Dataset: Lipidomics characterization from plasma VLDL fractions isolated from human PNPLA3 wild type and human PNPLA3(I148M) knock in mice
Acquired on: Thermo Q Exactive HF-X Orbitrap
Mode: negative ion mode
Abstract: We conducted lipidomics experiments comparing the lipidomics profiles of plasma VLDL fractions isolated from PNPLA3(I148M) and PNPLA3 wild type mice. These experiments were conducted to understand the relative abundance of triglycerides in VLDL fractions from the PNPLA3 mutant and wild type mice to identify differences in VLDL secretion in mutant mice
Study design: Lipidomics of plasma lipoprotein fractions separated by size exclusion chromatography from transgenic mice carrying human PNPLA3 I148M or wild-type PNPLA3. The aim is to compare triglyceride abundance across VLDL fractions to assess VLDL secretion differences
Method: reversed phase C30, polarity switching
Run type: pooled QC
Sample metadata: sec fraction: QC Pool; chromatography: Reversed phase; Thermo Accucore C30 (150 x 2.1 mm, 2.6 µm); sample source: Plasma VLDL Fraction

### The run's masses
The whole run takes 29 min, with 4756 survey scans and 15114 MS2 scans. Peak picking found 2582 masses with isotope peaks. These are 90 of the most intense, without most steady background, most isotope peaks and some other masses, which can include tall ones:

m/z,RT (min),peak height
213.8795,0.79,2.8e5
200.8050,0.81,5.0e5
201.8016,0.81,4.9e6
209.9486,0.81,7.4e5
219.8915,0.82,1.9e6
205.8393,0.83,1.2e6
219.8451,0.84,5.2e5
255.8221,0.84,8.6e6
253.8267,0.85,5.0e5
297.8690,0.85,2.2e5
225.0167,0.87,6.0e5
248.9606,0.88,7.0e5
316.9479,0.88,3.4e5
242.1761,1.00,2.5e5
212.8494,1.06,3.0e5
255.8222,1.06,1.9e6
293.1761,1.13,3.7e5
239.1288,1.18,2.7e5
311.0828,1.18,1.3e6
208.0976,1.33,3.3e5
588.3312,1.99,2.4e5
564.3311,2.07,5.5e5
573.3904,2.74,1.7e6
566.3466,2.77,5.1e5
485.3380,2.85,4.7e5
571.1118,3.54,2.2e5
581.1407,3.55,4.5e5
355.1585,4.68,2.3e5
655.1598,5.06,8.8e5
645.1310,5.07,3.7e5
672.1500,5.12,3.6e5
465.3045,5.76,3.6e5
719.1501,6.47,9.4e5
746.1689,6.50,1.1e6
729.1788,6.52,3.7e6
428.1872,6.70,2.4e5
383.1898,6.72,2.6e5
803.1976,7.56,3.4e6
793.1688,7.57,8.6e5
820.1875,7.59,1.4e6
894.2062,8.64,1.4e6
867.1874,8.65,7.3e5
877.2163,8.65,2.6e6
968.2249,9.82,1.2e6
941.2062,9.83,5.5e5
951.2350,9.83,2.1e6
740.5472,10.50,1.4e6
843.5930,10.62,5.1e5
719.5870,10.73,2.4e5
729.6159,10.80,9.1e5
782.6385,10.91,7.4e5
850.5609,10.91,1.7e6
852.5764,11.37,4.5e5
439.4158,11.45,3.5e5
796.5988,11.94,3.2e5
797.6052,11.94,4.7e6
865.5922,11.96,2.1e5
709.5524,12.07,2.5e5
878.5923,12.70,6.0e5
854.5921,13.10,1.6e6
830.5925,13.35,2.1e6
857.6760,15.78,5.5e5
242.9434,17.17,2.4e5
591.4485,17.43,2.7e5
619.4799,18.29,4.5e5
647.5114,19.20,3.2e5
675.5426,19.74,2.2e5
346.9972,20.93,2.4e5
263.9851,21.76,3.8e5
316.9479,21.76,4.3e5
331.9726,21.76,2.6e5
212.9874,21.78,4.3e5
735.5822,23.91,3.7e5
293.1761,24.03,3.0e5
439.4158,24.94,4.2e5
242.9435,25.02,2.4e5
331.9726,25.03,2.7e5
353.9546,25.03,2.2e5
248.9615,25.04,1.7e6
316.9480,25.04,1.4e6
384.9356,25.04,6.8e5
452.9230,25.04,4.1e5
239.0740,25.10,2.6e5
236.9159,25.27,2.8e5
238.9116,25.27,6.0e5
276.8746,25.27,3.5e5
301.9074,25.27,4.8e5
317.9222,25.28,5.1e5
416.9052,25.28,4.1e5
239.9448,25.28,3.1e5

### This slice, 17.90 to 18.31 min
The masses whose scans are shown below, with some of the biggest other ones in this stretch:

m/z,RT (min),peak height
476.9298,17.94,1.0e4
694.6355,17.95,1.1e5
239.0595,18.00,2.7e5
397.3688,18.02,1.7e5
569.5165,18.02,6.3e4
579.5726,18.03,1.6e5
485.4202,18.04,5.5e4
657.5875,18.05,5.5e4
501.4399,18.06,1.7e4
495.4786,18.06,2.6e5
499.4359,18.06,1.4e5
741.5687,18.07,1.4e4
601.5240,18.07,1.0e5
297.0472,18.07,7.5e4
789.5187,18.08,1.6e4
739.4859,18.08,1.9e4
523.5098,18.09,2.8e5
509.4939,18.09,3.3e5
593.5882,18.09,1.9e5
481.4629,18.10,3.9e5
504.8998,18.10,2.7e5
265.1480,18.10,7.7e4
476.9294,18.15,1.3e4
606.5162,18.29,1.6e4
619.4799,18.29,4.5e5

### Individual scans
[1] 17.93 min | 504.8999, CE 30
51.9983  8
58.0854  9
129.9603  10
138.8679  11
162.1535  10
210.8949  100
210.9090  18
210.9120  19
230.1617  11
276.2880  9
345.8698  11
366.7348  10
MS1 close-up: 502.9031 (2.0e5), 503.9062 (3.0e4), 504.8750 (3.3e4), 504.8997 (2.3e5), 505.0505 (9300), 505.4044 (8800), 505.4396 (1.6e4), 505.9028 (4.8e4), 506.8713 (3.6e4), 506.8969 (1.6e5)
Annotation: Reads as inorganic or metal-containing ion. Confidence 0.65.

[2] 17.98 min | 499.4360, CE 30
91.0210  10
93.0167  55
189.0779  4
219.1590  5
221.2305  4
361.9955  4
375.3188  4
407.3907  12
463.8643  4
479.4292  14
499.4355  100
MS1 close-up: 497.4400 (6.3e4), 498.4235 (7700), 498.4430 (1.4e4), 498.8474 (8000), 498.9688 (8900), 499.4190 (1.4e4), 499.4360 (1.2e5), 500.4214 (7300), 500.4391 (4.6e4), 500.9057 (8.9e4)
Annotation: Ion formula C30H59O5-; adduct and structure open. This ion alone may not settle the call.

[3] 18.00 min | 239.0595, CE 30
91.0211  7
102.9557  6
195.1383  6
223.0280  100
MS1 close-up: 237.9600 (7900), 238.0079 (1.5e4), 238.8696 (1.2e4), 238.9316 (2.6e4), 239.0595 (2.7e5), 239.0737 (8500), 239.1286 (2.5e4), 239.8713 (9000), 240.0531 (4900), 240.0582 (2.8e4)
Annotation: Candidate ion formulas, none certain: C11H12ClN2O2-, score 0.37. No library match.

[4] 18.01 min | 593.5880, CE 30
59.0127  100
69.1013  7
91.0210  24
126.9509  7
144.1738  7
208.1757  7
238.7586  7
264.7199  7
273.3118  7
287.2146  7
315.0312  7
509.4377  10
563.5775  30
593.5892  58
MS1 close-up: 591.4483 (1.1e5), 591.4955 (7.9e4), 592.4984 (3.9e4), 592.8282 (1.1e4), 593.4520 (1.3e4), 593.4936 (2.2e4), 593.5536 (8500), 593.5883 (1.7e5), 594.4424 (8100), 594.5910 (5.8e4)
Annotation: Ion formula probably C39H77O3-.

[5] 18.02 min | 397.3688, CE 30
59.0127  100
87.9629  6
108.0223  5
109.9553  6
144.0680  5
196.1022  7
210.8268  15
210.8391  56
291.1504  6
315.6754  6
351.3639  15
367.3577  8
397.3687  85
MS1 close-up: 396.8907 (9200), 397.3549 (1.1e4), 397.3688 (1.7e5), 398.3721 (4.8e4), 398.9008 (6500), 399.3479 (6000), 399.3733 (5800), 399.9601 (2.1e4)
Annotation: Ion formula C25H49O3-; adduct and structure open.

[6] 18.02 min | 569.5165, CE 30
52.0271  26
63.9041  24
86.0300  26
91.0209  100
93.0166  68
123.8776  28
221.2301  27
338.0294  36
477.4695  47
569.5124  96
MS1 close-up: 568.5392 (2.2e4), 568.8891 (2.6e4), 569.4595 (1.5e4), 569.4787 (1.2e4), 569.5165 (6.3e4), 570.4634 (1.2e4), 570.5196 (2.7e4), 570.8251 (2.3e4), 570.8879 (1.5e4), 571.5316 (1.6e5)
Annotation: Ion formula probably C35H69O5-. This ion alone may not settle the call. Some main peaks are unassigned, so the spectrum may be mixed.

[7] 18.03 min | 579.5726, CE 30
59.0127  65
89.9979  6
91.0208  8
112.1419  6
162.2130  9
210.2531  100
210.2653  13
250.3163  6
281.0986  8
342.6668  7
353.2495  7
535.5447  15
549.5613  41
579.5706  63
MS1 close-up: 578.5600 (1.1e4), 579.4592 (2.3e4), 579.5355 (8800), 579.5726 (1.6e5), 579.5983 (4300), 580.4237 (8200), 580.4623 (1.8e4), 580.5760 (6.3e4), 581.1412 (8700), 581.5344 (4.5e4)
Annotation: Ion formula probably C38H75O3-.

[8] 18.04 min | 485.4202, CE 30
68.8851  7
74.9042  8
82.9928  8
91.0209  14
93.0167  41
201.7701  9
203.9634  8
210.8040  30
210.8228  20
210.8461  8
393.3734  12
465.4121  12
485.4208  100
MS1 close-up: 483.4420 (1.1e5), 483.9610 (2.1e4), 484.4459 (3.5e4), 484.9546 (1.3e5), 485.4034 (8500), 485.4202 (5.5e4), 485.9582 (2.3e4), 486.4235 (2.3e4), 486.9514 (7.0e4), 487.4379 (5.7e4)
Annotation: Ion formula probably C29H57O5-. This ion alone may not settle the call. Some main peaks are unassigned, so the spectrum may be mixed. The spectrum may be mixed.

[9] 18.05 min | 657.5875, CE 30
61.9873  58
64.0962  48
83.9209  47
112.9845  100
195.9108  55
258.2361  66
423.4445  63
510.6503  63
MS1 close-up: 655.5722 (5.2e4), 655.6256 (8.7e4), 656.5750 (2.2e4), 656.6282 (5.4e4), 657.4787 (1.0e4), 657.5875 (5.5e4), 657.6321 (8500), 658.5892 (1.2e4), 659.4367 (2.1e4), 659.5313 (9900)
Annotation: Reads as inorganic or metal-containing ion. Confidence 0.65.

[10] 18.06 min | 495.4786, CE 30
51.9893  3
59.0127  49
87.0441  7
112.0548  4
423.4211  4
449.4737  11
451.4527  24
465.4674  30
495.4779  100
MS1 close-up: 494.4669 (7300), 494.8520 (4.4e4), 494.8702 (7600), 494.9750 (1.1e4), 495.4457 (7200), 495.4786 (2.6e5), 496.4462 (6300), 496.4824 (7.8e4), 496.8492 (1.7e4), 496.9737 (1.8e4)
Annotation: Ion formula C32H63O3-; adduct and structure open.

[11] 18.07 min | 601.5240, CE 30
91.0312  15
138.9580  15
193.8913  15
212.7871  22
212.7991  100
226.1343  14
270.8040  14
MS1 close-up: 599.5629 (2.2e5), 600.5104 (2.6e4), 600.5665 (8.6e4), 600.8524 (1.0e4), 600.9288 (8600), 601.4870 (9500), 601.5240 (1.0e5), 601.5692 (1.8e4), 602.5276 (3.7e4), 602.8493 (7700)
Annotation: Reads as inorganic or metal-containing ion. Confidence 0.65.

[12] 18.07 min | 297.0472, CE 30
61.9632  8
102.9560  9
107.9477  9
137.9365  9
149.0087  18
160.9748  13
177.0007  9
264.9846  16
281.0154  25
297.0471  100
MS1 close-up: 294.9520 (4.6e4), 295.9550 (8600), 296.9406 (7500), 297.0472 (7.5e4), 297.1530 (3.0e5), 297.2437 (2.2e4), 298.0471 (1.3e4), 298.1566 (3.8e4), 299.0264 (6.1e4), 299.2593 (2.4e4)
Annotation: Reads as inorganic or metal-containing ion. Confidence 0.65. The spectrum may be mixed.

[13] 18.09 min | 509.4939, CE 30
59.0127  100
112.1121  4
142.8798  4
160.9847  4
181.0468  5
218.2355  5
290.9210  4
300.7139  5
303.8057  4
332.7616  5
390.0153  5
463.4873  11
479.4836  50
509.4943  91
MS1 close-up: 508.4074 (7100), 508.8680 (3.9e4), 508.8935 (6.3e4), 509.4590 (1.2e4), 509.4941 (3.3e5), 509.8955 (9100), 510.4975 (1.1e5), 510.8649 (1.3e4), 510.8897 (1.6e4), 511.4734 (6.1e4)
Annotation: Ion formula probably C33H65O3-.

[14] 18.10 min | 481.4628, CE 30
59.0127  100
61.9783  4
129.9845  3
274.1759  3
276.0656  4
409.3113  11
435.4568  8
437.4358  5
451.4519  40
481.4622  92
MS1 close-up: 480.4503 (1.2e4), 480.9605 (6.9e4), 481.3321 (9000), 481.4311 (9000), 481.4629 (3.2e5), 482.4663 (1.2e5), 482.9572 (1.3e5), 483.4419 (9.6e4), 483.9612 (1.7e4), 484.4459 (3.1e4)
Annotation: Ion formula C31H61O3-; adduct and structure open.

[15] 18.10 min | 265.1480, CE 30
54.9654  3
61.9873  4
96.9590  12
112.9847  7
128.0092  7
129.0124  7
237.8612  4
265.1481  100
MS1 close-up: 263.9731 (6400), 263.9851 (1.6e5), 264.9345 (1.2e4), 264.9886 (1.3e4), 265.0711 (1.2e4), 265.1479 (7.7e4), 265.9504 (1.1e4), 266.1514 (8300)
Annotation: Ion formula C12H25O4S-; adduct and structure open.

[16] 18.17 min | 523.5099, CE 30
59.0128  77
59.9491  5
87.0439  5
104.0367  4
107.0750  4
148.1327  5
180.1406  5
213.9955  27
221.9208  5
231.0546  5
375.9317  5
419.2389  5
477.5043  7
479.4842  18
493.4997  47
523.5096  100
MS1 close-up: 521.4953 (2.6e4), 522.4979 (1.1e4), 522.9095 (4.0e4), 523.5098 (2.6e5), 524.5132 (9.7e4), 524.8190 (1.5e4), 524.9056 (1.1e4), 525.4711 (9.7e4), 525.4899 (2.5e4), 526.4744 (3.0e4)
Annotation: Ion formula probably C34H67O3-.

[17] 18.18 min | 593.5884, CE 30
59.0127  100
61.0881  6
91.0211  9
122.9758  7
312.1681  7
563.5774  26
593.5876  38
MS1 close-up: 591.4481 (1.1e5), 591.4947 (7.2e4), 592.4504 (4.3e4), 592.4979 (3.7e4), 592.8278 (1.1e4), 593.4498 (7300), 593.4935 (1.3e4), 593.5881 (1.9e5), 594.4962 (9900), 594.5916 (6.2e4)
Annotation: Ion formula probably C39H77O3-.

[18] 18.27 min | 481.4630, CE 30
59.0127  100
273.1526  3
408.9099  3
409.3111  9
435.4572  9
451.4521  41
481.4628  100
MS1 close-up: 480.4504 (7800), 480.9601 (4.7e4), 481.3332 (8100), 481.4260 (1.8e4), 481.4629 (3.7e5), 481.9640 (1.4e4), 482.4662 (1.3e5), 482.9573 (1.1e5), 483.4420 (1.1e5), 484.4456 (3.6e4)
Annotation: Ion formula C31H61O3-; adduct and structure open.

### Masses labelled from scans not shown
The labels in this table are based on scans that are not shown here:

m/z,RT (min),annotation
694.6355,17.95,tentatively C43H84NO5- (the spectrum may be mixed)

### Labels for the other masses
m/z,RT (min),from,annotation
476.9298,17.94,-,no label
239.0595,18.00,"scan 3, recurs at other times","no label (perhaps background, or a peak's tail)"
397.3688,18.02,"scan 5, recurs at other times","probably C25H49O3- (perhaps background, or a peak's tail)"
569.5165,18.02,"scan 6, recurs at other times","tentatively C35H69O5- (the spectrum may be mixed) (perhaps background, or a peak's tail)"
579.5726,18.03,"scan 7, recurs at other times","tentatively C38H75O3- (perhaps background, or a peak's tail)"
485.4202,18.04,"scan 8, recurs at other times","tentatively C29H57O5- (the spectrum may be mixed) (perhaps background, or a peak's tail)"
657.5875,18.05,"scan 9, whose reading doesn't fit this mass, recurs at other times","no label (perhaps background, or a peak's tail)"
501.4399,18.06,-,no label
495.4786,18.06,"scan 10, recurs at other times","probably C32H63O3- (perhaps background, or a peak's tail)"
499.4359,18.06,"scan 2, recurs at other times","probably C30H59O5- (perhaps background, or a peak's tail)"
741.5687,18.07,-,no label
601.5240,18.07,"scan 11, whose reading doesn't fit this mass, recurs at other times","no label (perhaps background, or a peak's tail)"
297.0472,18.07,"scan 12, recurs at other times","probably an inorganic or metal-containing ion (perhaps background, or a peak's tail)"
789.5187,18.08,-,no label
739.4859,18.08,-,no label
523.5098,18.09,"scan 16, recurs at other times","tentatively C34H67O3- (perhaps background, or a peak's tail)"
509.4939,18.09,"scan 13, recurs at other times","tentatively C33H65O3- (perhaps background, or a peak's tail)"
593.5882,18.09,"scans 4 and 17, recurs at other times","tentatively C39H77O3- (perhaps background, or a peak's tail)"
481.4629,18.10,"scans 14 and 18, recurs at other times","probably C31H61O3- (perhaps background, or a peak's tail)"
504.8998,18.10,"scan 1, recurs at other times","probably an inorganic or metal-containing ion (perhaps background, or a peak's tail)"
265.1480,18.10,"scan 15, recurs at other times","probably C12H25O4S- (perhaps background, or a peak's tail)"
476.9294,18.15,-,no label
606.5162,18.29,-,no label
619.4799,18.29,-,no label